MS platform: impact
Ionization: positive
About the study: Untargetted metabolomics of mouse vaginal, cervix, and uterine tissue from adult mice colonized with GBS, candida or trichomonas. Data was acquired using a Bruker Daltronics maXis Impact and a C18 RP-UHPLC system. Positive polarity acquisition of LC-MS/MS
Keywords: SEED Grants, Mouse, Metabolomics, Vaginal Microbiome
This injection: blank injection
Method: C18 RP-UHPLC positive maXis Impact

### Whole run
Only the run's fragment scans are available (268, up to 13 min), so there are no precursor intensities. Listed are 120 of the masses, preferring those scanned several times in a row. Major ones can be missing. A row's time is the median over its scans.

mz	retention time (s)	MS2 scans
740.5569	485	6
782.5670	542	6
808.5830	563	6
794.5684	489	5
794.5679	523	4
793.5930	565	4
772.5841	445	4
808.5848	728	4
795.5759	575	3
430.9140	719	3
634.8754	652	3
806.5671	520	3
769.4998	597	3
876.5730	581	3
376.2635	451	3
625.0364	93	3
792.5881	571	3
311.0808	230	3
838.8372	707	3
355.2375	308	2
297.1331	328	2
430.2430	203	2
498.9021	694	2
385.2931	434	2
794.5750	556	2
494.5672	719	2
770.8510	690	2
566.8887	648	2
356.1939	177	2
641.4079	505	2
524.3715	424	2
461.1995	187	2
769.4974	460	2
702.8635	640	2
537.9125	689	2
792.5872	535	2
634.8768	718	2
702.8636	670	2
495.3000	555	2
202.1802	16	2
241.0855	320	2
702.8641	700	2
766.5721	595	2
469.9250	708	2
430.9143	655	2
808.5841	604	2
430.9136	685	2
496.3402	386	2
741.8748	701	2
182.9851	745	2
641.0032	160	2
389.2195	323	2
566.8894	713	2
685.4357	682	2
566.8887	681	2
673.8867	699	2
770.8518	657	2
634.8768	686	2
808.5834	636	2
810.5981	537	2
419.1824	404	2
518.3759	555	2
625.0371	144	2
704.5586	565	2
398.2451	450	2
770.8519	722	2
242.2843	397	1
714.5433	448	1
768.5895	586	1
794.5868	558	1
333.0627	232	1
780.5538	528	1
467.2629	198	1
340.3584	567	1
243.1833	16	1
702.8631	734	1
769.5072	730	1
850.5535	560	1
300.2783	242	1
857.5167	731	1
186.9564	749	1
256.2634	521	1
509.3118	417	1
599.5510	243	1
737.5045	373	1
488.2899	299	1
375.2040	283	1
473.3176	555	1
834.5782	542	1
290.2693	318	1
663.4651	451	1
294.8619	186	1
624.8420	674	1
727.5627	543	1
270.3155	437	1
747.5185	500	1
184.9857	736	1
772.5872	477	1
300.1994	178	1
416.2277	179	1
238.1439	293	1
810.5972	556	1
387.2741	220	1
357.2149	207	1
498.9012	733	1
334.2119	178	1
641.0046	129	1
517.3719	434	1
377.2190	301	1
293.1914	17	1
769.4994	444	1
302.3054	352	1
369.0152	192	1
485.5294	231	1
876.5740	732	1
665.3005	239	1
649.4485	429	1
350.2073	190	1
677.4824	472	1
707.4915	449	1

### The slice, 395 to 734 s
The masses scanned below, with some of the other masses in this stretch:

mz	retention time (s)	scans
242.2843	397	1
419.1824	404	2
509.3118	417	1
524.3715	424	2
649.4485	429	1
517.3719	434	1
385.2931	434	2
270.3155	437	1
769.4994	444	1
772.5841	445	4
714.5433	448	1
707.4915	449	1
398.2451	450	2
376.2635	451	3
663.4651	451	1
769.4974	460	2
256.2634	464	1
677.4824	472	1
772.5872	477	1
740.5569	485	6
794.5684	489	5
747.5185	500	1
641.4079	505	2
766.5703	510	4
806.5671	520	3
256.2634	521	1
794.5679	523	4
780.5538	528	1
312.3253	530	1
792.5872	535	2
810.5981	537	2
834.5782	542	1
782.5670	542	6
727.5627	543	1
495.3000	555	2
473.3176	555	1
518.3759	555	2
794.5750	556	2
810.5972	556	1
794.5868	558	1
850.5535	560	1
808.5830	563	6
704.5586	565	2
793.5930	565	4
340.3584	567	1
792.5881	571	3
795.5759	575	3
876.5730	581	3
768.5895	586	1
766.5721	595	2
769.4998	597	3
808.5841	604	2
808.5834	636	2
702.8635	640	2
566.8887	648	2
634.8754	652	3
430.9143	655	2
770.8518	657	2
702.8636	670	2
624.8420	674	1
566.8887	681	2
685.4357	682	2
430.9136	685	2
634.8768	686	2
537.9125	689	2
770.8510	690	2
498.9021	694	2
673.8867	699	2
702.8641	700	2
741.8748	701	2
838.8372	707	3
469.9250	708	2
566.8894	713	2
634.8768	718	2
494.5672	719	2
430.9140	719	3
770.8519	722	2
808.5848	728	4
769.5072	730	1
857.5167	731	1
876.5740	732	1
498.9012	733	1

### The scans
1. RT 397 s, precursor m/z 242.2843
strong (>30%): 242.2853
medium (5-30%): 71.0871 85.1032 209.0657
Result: The ion is C16H36N+. A better scan would help confirm this.

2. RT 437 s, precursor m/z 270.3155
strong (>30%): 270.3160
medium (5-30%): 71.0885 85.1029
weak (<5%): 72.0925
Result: The ion is C18H40N+. A better scan would help confirm this.

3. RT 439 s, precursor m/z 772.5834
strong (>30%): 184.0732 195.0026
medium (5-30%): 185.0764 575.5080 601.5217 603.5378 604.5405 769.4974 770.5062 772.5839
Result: Ion formula probably C43H83NO8P+. Confidence 0.67.
Peaks:
m/z 184.0732 C5H15NO4P+
m/z 601.5217 C39H69O4+
m/z 603.5378 C39H71O4+ (C4H12NO4P lost)
m/z 604.5405 C35H75NO4P+ (C8H8O4 lost)
m/z 772.5839 C43H83NO8P+ (precursor)

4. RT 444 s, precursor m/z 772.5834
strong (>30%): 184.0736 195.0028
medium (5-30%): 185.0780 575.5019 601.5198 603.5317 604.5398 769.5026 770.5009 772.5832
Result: Ion formula probably C43H83NO8P+. Confidence 0.67.
Peaks:
m/z 184.0736 C5H15NO4P+
m/z 575.5019 C37H67O4+ (C6H16NO4P lost)
m/z 601.5198 C39H69O4+
m/z 603.5317 C39H71O4+ (C4H12NO4P lost)
m/z 604.5398 C35H75NO4P+ (C8H8O4 lost)
m/z 772.5832 C43H83NO8P+ (precursor)

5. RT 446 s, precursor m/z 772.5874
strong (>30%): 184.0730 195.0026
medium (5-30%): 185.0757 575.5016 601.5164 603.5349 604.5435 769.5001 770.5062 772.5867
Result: Ion formula probably C43H83NO8P+.
Peaks:
m/z 184.0730 C5H15NO4P+
m/z 575.5016 C37H67O4+ (C6H16NO4P lost)
m/z 601.5164 C39H69O4+
m/z 603.5349 C39H71O4+ (C4H12NO4P lost)
m/z 772.5867 C43H83NO8P+ (precursor)

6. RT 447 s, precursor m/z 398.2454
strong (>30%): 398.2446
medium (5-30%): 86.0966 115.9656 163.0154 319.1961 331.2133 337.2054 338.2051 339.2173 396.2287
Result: The ion is C26H33NNaO+. Another ion of the same compound would help confirm this.

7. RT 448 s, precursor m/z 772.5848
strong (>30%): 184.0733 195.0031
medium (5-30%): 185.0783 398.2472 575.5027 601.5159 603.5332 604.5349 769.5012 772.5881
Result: Ion formula probably C43H83NO8P+.
Peaks:
m/z 184.0733 C5H15NO4P+
m/z 575.5027 C37H67O4+ (C6H16NO4P lost)
m/z 601.5159 C39H69O4+
m/z 603.5332 C39H71O4+ (C4H12NO4P lost)
m/z 772.5881 C43H83NO8P+ (precursor)

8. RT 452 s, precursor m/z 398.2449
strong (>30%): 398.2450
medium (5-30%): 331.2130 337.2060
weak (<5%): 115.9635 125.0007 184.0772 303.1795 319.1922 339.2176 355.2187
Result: The ion is C26H33NNaO+. Another ion of the same compound would help confirm this.

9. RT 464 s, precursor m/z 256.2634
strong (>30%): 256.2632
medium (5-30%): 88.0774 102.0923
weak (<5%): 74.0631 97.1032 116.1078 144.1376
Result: [M+H]+ of C16H33NO; probably Palmitamide, CCCCCCCCCCCCCCCC(N)=O or a near isomer.

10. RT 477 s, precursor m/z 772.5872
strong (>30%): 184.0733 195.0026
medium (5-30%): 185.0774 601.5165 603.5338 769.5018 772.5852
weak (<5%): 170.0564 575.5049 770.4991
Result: Ion formula probably C43H83NO8P+. Confidence 0.67.
Peaks:
m/z 184.0733 C5H15NO4P+
m/z 575.5049 C37H67O4+ (C6H16NO4P lost)
m/z 601.5165 C39H69O4+
m/z 603.5338 C39H71O4+ (C4H12NO4P lost)
m/z 772.5852 C43H83NO8P+ (precursor)

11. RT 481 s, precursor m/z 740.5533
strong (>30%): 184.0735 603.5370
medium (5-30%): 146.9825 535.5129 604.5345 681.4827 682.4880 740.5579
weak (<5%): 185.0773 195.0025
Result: Ion formula probably C40H80NNaO7P+. Another ion of the same compound would help confirm this. Confidence 0.59.
Peaks:
m/z 146.9825 C2H5NaO4P+
m/z 195.0025 C3H9NaO6P+
m/z 681.4827 C37H71NaO7P+ (C3H9N lost)
m/z 740.5579 C40H80NNaO7P+ (precursor)

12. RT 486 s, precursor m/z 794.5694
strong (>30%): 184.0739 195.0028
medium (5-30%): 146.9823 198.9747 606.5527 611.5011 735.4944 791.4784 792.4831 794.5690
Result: Ion formula probably C45H81NO8P+.
Peaks:
m/z 184.0739 C5H15NO4P+
m/z 735.4944 C42H72O8P+ (C3H9N lost)
m/z 794.5690 C45H81NO8P+ (precursor)

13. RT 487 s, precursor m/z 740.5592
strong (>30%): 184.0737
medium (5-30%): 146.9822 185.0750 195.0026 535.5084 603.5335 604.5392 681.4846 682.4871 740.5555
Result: Ion formula probably C40H80NNaO7P+. Another ion of the same compound would help confirm this. Confidence 0.83.
Peaks:
m/z 146.9822 C2H5NaO4P+
m/z 195.0026 C3H9NaO6P+
m/z 681.4846 C37H71NaO7P+ (C3H9N lost)
m/z 740.5555 C40H80NNaO7P+ (precursor)

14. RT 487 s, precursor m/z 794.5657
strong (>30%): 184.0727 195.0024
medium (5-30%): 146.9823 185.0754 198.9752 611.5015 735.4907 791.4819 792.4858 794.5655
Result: Ion formula probably C43H82NNaO8P+. Confidence 0.52.
Peaks:
m/z 146.9823 C2H5NaO4P+
m/z 195.0024 C3H9NaO6P+
m/z 735.4907 C40H73NaO8P+ (C3H9N lost)
m/z 794.5655 C43H82NNaO8P+ (precursor)

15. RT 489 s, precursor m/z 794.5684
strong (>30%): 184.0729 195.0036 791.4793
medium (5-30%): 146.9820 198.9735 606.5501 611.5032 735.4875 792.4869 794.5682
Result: Ion formula probably C43H82NNaO8P+. Confidence 0.52.
Peaks:
m/z 146.9820 C2H5NaO4P+
m/z 195.0036 C3H9NaO6P+
m/z 794.5682 C43H82NNaO8P+ (precursor)

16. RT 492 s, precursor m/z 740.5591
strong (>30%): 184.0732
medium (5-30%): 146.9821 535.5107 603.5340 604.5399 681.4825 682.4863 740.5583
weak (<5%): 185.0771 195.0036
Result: Ion formula probably C40H80NNaO7P+. A better scan would help confirm this. Confidence 0.79.
Peaks:
m/z 146.9821 C2H5NaO4P+
m/z 195.0036 C3H9NaO6P+
m/z 681.4825 C37H71NaO7P+ (C3H9N lost)
m/z 740.5583 C40H80NNaO7P+ (precursor)

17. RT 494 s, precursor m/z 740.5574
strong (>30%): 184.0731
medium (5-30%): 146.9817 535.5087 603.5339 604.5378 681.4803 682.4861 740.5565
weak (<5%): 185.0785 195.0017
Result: Ion formula probably C40H80NNaO7P+. A better scan would help confirm this. Confidence 0.78.
Peaks:
m/z 146.9817 C2H5NaO4P+
m/z 681.4803 C37H71NaO7P+ (C3H9N lost)
m/z 740.5565 C40H80NNaO7P+ (precursor)

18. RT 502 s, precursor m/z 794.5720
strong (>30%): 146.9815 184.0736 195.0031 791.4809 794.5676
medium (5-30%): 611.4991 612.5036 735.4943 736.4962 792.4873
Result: Ion formula probably C43H82NNaO8P+. Confidence 0.52.
Peaks:
m/z 146.9815 C2H5NaO4P+
m/z 195.0031 C3H9NaO6P+
m/z 735.4943 C40H73NaO8P+ (C3H9N lost)
m/z 794.5676 C43H82NNaO8P+ (precursor)

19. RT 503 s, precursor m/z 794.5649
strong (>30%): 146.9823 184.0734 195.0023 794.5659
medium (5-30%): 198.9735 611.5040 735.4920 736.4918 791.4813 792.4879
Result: Ion formula probably C43H82NNaO8P+. Confidence 0.52.
Peaks:
m/z 146.9823 C2H5NaO4P+
m/z 195.0023 C3H9NaO6P+
m/z 735.4920 C40H73NaO8P+ (C3H9N lost)
m/z 736.4918 C39H72NNaO8P+ (C4H10 lost)
m/z 794.5659 C43H82NNaO8P+ (precursor)

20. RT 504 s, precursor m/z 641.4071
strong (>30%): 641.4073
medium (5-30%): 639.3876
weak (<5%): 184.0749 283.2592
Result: Ion formula probably C36H58NaO8+. A better scan would help confirm this.

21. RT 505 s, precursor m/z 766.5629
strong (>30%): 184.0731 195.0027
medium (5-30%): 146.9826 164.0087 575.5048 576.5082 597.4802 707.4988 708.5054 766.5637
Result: Ion formula probably C40H81NO10P+. A better scan would help confirm this.

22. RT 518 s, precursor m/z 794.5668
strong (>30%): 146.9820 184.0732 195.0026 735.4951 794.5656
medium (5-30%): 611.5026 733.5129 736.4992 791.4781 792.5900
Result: Ion formula probably C43H82NNaO8P+. Confidence 0.76. Class: Glycerophospholipids.
Peaks:
m/z 146.9820 C2H5NaO4P+
m/z 195.0026 C3H9NaO6P+
m/z 733.5129 C41H75NaO7P+ (C2H7NO lost)
m/z 735.4951 C40H73NaO8P+ (C3H9N lost)
m/z 794.5656 C43H82NNaO8P+ (precursor)

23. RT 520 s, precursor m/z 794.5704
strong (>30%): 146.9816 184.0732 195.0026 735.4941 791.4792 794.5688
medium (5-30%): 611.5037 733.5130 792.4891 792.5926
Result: C45H81NO8P+; most likely C45H80NO8P as [M+H]+. No structure assigned. Confidence 0.76. Class: Glycerophospholipids.
Peaks:
m/z 184.0732 C5H15NO4P+
m/z 733.5130 C43H74O7P+ (C2H7NO lost)
m/z 735.4941 C42H72O8P+ (C3H9N lost)
m/z 794.5688 C45H81NO8P+ (precursor)

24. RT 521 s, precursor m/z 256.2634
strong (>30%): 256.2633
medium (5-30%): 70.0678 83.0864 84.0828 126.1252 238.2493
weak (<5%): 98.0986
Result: The ion is C16H34NO+. A better scan would help confirm this.

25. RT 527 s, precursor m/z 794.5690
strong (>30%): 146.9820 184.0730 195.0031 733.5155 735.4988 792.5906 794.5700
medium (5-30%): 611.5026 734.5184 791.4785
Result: C45H81NO8P+; most likely C45H80NO8P as [M+H]+. No structure assigned.

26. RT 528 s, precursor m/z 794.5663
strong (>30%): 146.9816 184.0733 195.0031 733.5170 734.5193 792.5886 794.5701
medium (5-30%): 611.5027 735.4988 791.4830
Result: Ion formula probably C45H81NO8P+. Confidence 0.76. Class: Glycerophospholipids.
Peaks:
m/z 184.0733 C5H15NO4P+
m/z 733.5170 C43H74O7P+ (C2H7NO lost)
m/z 735.4988 C42H72O8P+ (C3H9N lost)
m/z 794.5701 C45H81NO8P+ (precursor)

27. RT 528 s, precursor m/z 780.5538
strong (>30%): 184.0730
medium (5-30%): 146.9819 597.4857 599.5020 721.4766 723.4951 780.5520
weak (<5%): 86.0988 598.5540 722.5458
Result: Ion formula probably C42H80NNaO8P+. Confidence 0.62. Class: Glycerophospholipids.
Peaks:
m/z 146.9819 C2H5NaO4P+
m/z 721.4766 C39H71NaO8P+ (C3H9N lost)
m/z 723.4951 C39H73NaO8P+ (C3H7N lost)
m/z 780.5520 C42H80NNaO8P+ (precursor)

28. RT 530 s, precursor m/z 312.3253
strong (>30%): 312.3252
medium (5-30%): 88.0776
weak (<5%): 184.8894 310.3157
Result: The ion is C20H42NO+. A better scan would help confirm this.

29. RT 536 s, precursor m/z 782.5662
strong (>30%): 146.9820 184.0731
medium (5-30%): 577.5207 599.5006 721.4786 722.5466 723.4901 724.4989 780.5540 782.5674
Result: Ion formula probably C42H82NNaO8P+. Confidence 0.64.
Peaks:
m/z 146.9820 C2H5NaO4P+
m/z 722.5466 C40H78NNaO6P+ (C2H4O2 lost)
m/z 723.4901 C39H73NaO8P+ (C3H9N lost)
m/z 782.5674 C42H82NNaO8P+ (precursor)

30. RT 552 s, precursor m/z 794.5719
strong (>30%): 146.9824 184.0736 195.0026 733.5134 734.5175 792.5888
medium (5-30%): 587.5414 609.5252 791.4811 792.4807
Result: Ion formula probably C45H81NO8P+. A better scan would help confirm this.

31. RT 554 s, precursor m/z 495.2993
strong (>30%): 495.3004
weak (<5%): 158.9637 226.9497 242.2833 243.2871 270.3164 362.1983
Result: The ion is C29H45NaO3P+. Another ion of the same compound would help confirm this.

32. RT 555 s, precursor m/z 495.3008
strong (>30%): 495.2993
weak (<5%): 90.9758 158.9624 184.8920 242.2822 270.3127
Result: The ion is C29H45NaO3P+. Another ion of the same compound would help confirm this.

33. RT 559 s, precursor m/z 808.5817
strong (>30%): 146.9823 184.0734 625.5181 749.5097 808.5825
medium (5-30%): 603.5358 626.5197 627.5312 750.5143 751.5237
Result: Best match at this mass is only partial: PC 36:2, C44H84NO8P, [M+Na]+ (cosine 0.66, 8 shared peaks). No confident formula. Neutral losses: C3H9N to 749.5097.

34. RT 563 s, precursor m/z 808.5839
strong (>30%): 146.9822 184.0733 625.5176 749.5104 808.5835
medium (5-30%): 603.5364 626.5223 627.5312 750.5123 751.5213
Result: The ion is C44H84NNaO8P+. Confidence 0.95. Class: Glycerophospholipids.
Peaks:
m/z 146.9822 C2H5NaO4P+
m/z 749.5104 C41H75NaO8P+ (C3H9N lost)
m/z 751.5213 C41H77NaO8P+ (C3H7N lost)
m/z 808.5835 C44H84NNaO8P+ (precursor)

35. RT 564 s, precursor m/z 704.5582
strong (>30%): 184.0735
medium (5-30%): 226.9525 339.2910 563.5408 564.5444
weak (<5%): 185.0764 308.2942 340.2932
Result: Ion formula probably C39H79NO7P+. Confidence 0.87. Class: Glycerophospholipids.
Peaks:
m/z 184.0735 C5H15NO4P+
m/z 308.2942 C20H38NO+
m/z 339.2910 C21H39O3+
m/z 563.5408 C37H71O3+ (C2H8NO4P lost)

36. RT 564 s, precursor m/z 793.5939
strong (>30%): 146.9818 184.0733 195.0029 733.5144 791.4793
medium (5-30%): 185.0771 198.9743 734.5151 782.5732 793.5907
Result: Probably PC 38:4, C46H84NO8P, as [M+H-H2O]+. The selected precursor is its M+1 isotope peak. Confidence 0.71.

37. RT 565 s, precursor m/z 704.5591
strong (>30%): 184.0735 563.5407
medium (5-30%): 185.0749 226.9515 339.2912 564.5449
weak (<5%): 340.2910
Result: Ion formula probably C39H79NO7P+. Confidence 0.87. Class: Glycerophospholipids.
Peaks:
m/z 184.0735 C5H15NO4P+
m/z 339.2912 C21H39O3+
m/z 563.5407 C37H71O3+ (C2H8NO4P lost)

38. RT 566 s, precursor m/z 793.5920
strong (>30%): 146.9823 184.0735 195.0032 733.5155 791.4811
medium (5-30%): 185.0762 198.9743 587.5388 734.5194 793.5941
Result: Ion formula probably C46H83NO7P+. The selected precursor is its M+1 isotope peak.

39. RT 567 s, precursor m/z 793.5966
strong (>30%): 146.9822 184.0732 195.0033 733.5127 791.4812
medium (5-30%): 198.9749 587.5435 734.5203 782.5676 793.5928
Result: Ion formula probably C46H83NO7P+. The selected precursor is its M+1 isotope peak.

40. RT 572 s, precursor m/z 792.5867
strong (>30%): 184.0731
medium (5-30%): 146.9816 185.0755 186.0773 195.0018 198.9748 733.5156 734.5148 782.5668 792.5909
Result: C46H83NO7P+; most likely C46H82NO7P as [M+H]+. No structure assigned. Confidence 0.75. Class: Glycerophospholipids. A better scan would help confirm this.
Peaks:
m/z 184.0731 C5H15NO4P+
m/z 733.5156 C43H74O7P+ (C3H9N lost)
m/z 734.5148 C42H73NO7P+ (C4H10 lost)
m/z 792.5909 C46H83NO7P+ (precursor)

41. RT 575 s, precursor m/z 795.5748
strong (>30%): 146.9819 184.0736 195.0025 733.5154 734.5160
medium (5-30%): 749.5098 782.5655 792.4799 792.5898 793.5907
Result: Ion formula probably C45H81NO8P+. The selected precursor is its M+1 isotope peak. Confidence 0.52.

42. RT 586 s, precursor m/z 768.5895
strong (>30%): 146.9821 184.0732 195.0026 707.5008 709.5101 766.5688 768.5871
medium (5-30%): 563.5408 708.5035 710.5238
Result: Ion formula probably C44H83NO7P+.

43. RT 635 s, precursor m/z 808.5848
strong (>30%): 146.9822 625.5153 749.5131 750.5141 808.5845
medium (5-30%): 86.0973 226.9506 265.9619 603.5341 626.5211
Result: The ion is C44H84NNaO8P+. Confidence 0.95. Class: Glycerophospholipids.
Peaks:
m/z 86.0973 C5H12N+
m/z 146.9822 C2H5NaO4P+
m/z 749.5131 C41H75NaO8P+ (C3H9N lost)
m/z 750.5141 C41H76NaO8P+•
m/z 808.5845 C44H84NNaO8P+ (precursor)

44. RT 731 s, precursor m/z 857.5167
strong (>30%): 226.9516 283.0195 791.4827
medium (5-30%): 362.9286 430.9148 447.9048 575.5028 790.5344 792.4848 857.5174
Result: C43H79NaO13P+; most likely C43H79O13P as [M+Na]+. No structure assigned.

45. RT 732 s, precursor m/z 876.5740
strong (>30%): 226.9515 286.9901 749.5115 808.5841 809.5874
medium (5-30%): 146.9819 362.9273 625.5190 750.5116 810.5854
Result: Ion formula probably C47H84NNaO10P+. Another ion of the same compound would help confirm this.

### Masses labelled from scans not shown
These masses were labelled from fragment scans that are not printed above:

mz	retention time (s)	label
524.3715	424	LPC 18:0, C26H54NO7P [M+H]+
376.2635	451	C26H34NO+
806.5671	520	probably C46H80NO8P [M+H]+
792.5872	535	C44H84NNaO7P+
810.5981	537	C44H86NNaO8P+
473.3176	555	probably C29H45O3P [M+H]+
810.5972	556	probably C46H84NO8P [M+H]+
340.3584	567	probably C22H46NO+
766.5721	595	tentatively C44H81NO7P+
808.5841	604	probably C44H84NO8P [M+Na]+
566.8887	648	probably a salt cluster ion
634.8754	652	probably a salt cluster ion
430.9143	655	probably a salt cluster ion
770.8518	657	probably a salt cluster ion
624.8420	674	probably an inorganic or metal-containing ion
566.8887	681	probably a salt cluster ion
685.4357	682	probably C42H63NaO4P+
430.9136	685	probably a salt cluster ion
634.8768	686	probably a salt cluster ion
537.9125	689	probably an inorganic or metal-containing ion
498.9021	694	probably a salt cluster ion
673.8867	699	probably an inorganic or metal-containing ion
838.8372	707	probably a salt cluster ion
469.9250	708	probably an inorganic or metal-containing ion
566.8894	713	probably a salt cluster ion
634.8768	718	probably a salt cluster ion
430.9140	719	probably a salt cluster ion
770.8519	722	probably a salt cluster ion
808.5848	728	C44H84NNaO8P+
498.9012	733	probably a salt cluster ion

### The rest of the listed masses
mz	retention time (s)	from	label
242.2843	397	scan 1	probably C16H36N+
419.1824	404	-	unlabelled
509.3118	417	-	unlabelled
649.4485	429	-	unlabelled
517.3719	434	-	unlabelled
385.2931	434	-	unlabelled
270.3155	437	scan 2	probably C18H40N+
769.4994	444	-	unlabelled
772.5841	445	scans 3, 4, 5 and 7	tentatively C43H83NO8P+
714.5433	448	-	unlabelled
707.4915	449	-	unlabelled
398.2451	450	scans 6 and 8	probably C26H33NNaO+
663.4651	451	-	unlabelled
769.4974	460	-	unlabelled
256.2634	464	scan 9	likely Palmitamide or an isomer, C16H33NO [M+H]+, usually a lab contaminant
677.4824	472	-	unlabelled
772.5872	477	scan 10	tentatively C43H83NO8P+
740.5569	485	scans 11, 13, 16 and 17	tentatively C40H80NNaO7P+
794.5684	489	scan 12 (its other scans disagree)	tentatively C45H81NO8P+
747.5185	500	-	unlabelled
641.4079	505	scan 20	tentatively C36H58NaO8+
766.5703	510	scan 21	tentatively C40H81NO10P+
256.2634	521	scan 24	probably C16H34NO+
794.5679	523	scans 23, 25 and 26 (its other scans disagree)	probably C45H80NO8P [M+H]+
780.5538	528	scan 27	tentatively C42H80NNaO8P+
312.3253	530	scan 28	probably C20H42NO+
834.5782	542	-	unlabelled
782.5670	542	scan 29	tentatively C42H82NNaO8P+
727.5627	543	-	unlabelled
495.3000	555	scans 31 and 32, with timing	probably [M+Na]+ of the molecule that gives 473.3176 (C29H45O3P)
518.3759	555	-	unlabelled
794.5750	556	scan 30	tentatively C45H81NO8P+
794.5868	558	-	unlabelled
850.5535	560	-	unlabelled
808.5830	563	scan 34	C44H84NNaO8P+
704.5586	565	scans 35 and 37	tentatively C39H79NO7P+
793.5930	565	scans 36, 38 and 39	perhaps an isotope peak of C46H83NO7P+
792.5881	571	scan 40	probably C46H82NO7P [M+H]+
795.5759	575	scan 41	perhaps an isotope peak of C45H81NO8P+
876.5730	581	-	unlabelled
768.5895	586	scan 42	tentatively C44H83NO7P+
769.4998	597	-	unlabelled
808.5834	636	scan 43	C44H84NNaO8P+
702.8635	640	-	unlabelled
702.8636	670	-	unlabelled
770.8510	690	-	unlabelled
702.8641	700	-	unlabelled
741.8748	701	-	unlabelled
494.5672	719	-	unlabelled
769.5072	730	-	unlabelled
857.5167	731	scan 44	probably C43H79O13P [M+Na]+
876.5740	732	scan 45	tentatively C47H84NNaO10P+

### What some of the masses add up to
- At 555 s, 2 masses probably come from one molecule, C29H45O3P: 473.3176 [M+H]+ and 495.3000 [M+Na]+.